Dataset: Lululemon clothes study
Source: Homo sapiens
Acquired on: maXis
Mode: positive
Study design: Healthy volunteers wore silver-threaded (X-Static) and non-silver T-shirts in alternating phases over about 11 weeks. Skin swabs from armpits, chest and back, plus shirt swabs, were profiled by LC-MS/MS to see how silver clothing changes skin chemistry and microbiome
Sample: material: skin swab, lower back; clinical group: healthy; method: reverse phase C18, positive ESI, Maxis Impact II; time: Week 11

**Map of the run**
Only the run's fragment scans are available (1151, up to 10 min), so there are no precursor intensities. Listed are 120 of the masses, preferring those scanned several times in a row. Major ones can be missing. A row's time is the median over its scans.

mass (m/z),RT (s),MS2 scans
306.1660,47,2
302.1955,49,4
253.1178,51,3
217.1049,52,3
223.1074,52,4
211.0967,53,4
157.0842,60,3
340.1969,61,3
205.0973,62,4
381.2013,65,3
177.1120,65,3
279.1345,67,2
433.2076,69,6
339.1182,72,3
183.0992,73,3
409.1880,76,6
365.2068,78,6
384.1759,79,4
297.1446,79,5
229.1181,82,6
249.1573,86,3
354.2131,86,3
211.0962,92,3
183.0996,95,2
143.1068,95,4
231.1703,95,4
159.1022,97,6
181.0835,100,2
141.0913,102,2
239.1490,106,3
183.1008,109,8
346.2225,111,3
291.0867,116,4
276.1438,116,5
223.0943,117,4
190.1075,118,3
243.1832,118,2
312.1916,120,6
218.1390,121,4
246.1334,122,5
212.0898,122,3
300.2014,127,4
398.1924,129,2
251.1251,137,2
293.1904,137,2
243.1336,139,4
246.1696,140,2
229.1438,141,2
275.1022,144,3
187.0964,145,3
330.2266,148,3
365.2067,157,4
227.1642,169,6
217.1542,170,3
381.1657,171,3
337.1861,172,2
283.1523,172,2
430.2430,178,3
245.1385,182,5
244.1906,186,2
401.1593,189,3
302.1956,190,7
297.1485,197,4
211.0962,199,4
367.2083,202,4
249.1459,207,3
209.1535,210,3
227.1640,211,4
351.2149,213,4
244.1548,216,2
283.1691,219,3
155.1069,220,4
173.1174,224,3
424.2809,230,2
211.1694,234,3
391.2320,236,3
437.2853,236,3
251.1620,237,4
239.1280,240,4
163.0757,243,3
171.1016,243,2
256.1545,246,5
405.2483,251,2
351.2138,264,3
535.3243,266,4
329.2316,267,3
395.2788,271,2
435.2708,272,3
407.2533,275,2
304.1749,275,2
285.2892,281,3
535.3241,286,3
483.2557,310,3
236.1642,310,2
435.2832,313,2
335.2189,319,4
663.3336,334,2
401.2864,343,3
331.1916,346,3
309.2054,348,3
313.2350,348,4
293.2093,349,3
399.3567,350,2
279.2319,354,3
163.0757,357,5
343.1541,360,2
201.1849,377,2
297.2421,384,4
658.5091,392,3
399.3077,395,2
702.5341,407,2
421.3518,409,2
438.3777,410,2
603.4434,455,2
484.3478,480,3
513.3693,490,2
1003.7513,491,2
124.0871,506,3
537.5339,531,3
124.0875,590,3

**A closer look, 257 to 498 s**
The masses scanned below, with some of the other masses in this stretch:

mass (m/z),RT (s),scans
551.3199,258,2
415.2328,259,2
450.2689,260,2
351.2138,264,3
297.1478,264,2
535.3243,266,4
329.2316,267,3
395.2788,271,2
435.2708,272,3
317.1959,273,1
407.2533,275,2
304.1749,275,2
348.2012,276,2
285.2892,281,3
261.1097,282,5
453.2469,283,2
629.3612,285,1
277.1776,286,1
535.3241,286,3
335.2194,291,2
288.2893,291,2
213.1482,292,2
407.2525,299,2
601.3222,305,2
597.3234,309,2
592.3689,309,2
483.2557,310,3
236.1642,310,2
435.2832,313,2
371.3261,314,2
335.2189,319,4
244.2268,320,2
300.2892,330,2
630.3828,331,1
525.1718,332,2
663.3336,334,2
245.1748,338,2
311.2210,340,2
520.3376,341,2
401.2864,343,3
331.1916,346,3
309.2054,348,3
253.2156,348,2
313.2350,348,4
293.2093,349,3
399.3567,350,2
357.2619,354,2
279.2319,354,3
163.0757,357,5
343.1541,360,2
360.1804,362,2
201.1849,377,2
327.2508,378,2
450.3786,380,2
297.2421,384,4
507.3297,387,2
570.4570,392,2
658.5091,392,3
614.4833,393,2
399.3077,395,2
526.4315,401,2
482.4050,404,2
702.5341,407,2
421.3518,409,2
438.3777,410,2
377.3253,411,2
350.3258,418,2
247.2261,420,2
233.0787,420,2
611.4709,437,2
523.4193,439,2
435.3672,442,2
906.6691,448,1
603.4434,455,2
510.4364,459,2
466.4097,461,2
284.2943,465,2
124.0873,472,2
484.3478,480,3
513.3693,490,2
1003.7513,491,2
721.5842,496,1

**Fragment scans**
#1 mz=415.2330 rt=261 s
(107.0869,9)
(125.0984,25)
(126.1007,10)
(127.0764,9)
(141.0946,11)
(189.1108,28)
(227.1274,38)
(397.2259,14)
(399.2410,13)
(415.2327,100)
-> Tentative composition C21H35O8+. This ion alone may not settle the call.

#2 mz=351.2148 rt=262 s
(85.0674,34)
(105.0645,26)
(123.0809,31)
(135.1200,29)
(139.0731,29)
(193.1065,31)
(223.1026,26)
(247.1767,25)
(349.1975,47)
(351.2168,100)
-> Tentative composition C20H31O5+. A better scan would help confirm this. Some main peaks are unassigned, so the spectrum may be mixed.

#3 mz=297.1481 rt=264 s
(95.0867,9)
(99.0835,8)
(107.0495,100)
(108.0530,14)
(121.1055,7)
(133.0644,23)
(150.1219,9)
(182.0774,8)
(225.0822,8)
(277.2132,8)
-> C19H21O3+; most likely C19H20O3 as [M+H]+. No structure assigned. Confidence 0.76.
Fragment ions:
  133.0644 C9H9O+ (C10H12O2 lost)
  107.0495 C7H7O+ (C12H14O2 lost)
  95.0867 C7H11+

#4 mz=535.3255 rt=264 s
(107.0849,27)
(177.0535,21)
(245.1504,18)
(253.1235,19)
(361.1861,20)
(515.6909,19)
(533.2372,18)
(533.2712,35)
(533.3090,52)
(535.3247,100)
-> No confident match or formula.

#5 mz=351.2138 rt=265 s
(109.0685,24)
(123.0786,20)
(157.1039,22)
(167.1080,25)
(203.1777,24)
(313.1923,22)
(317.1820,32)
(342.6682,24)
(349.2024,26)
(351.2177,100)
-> Tentative composition C20H31O5+. A better scan would help confirm this. Some main peaks are unassigned, so the spectrum may be mixed.

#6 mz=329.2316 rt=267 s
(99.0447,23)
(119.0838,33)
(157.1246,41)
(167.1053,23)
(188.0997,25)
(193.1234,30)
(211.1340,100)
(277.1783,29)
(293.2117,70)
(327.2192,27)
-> Tentative composition C18H33O5+. Some main peaks are unassigned, so the spectrum may be mixed.

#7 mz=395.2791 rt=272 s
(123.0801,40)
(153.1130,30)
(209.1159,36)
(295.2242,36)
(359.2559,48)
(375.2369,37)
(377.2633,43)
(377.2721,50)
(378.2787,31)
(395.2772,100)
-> Tentative composition C23H39O5+. A better scan would help confirm this. Some main peaks are unassigned, so the spectrum may be mixed.

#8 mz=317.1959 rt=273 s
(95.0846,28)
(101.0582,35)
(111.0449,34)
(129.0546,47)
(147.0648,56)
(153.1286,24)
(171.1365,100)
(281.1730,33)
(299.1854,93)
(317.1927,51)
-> Tentative composition C16H29O6+. Confidence 0.69.
Fragment ions:
  317.1927 precursor
  299.1854 C16H27O5+ (H2O lost)
  281.1730 C16H25O4+ (2 H2O lost)
  171.1365 C10H19O2+ (C6H10O4 lost)
  153.1286 C10H17O+ (C6H12O5 lost)
  147.0648 C6H11O4+ (C10H18O2 lost)
  129.0546 C6H9O3+ (C10H20O3 lost)
  111.0449 C6H7O2+
  101.0582 C5H9O2+
  95.0846 C7H11+

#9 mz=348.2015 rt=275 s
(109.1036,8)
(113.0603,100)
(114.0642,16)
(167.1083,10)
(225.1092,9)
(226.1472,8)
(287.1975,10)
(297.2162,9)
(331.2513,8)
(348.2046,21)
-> C16H30NO7+; most likely C16H26O7 as [M+NH4]+. No structure assigned. A better scan would help confirm this. Confidence 0.80.
Structure candidates for C16H26O7 [M+NH4]+, most likely first:
  Tetraethylene glycol dimethacrylate, C=C(C)C(=O)OCCOCCOCCOCCOC(=O)C(=C)C 0.37
  none of these 0.63
Fragment ions:
  167.1083 C10H15O2+ (C6H15NO5 lost)
  113.0603 C6H9O2+

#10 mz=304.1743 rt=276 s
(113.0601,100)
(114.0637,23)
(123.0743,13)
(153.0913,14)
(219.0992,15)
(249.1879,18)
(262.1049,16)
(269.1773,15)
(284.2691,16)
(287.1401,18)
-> Tentative composition C14H26NO6+. A better scan would help confirm this. Some main peaks are unassigned, so the spectrum may be mixed.

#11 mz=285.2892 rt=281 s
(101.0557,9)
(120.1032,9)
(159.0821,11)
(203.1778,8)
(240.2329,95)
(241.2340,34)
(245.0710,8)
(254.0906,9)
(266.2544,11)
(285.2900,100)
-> Tentative composition C17H37N2O+. Confidence 0.54.
Structure candidates for C17H36N2O [M+H]+, most likely first:
  N-[2-(dimethylamino)ethyl]tridecanamide, CCCCCCCCCCCCC(=O)NCCN(C)C 0.14
  N-[3-(Dimethylamino)propyl]dodecanamide, CCCCCCCCCCCC(=O)NCCCN(C)C 0.08
  N-[3-(ethylamino)propyl]dodecanamide, CCCCCCCCCCCC(=O)NCCCNCC 0.03
  none of these 0.75
Fragment ions:
  285.2900 precursor
  240.2329 C15H30NO+ (C2H7N lost)

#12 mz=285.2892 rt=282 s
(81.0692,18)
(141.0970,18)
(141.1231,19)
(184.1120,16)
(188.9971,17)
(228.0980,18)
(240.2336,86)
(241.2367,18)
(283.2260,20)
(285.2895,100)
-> Tentative composition C17H37N2O+. A better scan would help confirm this. Some main peaks are unassigned, so the spectrum may be mixed.

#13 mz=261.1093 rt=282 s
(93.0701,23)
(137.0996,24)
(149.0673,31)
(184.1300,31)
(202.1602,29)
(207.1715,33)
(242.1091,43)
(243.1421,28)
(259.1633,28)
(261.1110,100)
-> Tentative composition C13H18NaO4+. This ion alone may not settle the call. Some main peaks are unassigned, so the spectrum may be mixed.

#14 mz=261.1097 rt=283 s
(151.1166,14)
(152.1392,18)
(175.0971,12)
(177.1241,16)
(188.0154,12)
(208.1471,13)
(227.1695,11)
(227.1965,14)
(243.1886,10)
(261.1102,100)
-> Tentative composition C13H18NaO4+. This ion alone may not settle the call.

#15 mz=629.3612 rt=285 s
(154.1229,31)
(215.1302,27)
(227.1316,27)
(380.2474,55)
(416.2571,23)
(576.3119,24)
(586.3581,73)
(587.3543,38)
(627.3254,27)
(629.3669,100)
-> Losses from the precursor: C2H2O to 587.3543, HNCO to 586.3581.

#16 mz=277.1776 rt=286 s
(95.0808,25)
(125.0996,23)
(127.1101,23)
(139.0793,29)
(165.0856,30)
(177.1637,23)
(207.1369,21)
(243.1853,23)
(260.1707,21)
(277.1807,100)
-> Tentative composition C15H26NaO3+.

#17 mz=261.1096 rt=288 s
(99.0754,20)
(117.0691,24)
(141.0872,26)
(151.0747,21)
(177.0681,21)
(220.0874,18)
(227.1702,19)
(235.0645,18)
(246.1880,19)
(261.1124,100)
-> Tentative composition C13H18NaO4+. This ion alone may not settle the call.

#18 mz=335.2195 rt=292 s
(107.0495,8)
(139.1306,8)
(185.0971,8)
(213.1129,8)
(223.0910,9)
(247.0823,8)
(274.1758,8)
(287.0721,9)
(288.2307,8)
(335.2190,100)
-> Tentative composition C20H31O4+. A better scan would help confirm this.

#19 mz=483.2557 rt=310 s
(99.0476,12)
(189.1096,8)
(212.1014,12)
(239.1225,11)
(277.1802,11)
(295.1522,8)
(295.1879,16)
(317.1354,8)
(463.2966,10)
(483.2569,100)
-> Composition C23H40NaO9+; not identified further. This ion alone may not settle the call.

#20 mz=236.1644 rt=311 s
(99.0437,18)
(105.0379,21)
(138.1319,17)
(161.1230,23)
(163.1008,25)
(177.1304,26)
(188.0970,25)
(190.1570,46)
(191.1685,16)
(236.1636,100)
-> Tentative composition C14H22NO2+. Confidence 0.71.
Fragment ions:
  236.1636 precursor
  190.1570 C13H20N+ (CH2O2 lost)
  99.0437 C5H7O2+ (C9H15N lost)

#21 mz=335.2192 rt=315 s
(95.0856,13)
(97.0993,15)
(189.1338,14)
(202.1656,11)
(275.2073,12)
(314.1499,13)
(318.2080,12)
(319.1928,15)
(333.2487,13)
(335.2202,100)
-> Tentative composition C18H32NaO4+. This ion alone may not settle the call.

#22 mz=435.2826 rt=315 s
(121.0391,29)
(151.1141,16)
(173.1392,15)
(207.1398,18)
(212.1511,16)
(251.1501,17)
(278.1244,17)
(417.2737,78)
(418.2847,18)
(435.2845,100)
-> Losses from the precursor: H2O to 417.2737. Tentative formulas, best first: C22H40N2NaO5+ 0.17; C20H43N4O2S2+ 0.11.

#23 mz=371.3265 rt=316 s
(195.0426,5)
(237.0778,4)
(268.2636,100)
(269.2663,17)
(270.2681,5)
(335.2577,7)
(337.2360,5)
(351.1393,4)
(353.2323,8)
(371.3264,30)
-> Composition C21H43N2O3+; not identified further. A better scan would help confirm this. Confidence 0.97.
Fragment ions:
  371.3264 precursor
  268.2636 C17H34NO+ (C4H9NO2 lost)

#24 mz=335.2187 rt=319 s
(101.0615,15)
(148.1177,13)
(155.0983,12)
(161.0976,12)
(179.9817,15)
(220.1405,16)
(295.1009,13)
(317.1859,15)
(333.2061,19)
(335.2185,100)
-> Tentative composition C18H32NaO4+. This ion alone may not settle the call. Some main peaks are unassigned, so the spectrum may be mixed.

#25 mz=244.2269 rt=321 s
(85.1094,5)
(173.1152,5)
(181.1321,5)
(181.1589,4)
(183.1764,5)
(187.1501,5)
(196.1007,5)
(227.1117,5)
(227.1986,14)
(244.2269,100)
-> Tentative composition C14H30NO2+.

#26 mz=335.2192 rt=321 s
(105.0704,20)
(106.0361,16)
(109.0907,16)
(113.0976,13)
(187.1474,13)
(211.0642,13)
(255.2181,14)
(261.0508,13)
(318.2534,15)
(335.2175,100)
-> Tentative composition C18H32NaO4+. This ion alone may not settle the call.

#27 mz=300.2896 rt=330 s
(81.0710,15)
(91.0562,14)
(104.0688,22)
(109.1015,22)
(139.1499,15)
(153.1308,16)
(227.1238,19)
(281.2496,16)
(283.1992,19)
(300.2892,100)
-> Tentative composition C18H38NO2+. Some main peaks are unassigned, so the spectrum may be mixed.

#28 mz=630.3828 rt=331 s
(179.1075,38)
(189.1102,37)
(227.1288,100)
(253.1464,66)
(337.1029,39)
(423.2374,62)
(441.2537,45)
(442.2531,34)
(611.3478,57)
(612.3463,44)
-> Tentative formulas, best first: C32H56NO11+ 0.09.

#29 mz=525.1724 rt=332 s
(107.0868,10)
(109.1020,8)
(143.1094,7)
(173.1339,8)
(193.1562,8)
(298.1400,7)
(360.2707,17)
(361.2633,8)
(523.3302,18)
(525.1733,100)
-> Fragments with one fitting formula: 109.1020 C8H13+, 107.0868 C8H11+.

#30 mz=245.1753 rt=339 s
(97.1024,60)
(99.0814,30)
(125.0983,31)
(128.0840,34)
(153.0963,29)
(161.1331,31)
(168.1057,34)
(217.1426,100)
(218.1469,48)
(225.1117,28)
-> Composition C13H25O4+; not identified further. A better scan would help confirm this. Some main peaks are unassigned, so the spectrum may be mixed.

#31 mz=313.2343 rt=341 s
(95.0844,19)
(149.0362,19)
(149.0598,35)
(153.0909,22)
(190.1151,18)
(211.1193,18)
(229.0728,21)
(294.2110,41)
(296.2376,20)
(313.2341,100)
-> Tentative composition C18H33O4+. A better scan would help confirm this. Some main peaks are unassigned, so the spectrum may be mixed.

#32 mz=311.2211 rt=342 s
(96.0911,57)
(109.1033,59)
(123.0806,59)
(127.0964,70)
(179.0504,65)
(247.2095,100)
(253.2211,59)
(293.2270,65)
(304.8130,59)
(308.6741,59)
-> Tentative composition C18H31O4+. A better scan would help confirm this. Some main peaks are unassigned, so the spectrum may be mixed.

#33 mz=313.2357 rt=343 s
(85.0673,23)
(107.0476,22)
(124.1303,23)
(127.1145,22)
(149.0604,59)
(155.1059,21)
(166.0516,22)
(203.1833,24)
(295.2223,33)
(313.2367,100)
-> Tentative composition C18H33O4+. A better scan would help confirm this. Some main peaks are unassigned, so the spectrum may be mixed.

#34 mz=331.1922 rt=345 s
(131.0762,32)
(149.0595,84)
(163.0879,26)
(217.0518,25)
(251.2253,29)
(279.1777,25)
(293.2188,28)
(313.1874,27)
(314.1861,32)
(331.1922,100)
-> Tentative composition C20H27O4+. A better scan would help confirm this. Some main peaks are unassigned, so the spectrum may be mixed.

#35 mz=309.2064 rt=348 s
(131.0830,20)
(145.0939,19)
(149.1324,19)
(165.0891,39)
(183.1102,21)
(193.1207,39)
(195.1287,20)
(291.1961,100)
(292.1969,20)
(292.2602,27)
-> Tentative composition C18H29O4+. Some main peaks are unassigned, so the spectrum may be mixed.

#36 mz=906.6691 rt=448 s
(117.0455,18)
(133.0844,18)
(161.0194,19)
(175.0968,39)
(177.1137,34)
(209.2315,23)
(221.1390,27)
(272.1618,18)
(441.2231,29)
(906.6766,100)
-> Not annotated.

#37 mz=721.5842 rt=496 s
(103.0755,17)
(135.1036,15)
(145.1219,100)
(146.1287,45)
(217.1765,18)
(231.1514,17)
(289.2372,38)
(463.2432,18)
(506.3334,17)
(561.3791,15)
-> Tentative composition C40H81O10+. Confidence 0.54.
Fragment ions:
  289.2372 C16H33O4+
  145.1219 C8H17O2+
  135.1036 C6H15O3+
  103.0755 C5H11O2+

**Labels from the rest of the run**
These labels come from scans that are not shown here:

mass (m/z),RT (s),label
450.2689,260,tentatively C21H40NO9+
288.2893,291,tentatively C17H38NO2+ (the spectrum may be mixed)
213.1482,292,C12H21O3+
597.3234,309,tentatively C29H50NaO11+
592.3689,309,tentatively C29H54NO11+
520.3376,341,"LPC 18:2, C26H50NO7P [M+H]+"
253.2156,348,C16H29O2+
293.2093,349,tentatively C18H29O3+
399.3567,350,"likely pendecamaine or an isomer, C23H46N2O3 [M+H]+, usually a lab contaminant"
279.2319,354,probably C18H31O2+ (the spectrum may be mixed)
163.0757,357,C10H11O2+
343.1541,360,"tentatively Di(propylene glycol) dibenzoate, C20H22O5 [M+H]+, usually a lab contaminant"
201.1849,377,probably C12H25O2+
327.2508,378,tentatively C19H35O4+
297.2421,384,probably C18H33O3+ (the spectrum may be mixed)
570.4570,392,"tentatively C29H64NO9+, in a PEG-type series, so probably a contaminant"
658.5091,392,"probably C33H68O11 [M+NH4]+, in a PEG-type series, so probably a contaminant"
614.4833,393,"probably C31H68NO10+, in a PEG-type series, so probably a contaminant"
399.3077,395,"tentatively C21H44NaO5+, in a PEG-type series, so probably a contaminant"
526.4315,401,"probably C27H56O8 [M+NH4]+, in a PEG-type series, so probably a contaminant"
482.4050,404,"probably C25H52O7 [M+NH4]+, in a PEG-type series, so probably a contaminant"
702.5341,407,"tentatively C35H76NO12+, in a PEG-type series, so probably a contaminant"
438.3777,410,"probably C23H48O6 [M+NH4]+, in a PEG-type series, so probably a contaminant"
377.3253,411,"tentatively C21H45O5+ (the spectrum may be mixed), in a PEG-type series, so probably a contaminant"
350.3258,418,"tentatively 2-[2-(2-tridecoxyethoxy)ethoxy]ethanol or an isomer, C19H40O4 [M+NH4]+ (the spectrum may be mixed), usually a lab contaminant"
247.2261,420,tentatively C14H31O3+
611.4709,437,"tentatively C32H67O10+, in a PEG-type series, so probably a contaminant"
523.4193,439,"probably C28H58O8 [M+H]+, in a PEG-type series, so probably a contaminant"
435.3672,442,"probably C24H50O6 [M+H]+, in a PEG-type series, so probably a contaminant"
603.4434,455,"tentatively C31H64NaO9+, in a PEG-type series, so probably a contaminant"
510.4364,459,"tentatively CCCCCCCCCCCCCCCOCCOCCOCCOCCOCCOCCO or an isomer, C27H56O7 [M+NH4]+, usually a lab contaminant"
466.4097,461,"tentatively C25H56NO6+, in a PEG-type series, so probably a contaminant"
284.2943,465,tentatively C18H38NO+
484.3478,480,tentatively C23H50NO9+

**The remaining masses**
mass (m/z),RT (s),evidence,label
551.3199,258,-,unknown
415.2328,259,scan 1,tentatively C21H35O8+
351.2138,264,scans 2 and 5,tentatively C20H31O5+ (the spectrum may be mixed)
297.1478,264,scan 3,probably C19H20O3 [M+H]+
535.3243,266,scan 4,unknown
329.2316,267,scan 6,tentatively C18H33O5+ (the spectrum may be mixed)
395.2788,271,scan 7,tentatively C23H39O5+ (the spectrum may be mixed)
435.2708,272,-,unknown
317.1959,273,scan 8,tentatively C16H29O6+
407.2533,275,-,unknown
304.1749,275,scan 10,tentatively C14H26NO6+ (the spectrum may be mixed)
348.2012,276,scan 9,probably C16H26O7 [M+NH4]+
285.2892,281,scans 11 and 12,tentatively C17H37N2O+
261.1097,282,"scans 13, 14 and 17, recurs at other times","tentatively C13H18NaO4+ (the spectrum may be mixed) (perhaps background, or a peak's tail)"
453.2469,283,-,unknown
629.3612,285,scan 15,unknown
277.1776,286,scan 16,tentatively C15H26NaO3+
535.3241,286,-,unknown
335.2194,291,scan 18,tentatively C20H31O4+
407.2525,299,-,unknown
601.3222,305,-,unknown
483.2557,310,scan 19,probably C23H40NaO9+
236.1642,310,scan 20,tentatively C14H22NO2+
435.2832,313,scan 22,unknown
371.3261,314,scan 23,probably C21H43N2O3+
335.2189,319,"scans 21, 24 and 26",tentatively C18H32NaO4+
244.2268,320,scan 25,tentatively C14H30NO2+
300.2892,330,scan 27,tentatively C18H38NO2+ (the spectrum may be mixed)
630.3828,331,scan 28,unknown
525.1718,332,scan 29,unknown
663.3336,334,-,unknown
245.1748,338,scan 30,probably C13H25O4+ (the spectrum may be mixed)
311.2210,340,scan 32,tentatively C18H31O4+ (the spectrum may be mixed)
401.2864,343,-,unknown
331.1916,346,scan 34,tentatively C20H27O4+ (the spectrum may be mixed)
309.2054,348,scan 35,tentatively C18H29O4+ (the spectrum may be mixed)
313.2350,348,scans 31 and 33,tentatively C18H33O4+ (the spectrum may be mixed)
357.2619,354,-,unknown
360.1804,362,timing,"probably [M+NH4]+ of the molecule that gives 343.1541 (tentatively Di(propylene glycol) dibenzoate), usually a lab contaminant"
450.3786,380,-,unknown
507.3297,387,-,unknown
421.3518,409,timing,"probably [M+H]+ of the molecule that gives 438.3777 (C23H48O6), in a PEG-type series, so probably a contaminant"
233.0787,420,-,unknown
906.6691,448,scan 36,unknown
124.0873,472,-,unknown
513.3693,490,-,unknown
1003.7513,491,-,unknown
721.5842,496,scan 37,tentatively C40H81O10+

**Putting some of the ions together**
- At 360 s, 2 masses probably come from one molecule, tentatively Di(propylene glycol) dibenzoate (C20H22O5), usually a lab contaminant: 343.1541 [M+H]+ and 360.1804 [M+NH4]+.
- At 410 s, 2 masses probably come from one molecule, C23H48O6, in a PEG-type series, so probably a contaminant: 438.3777 [M+NH4]+ and 421.3518 [M+H]+.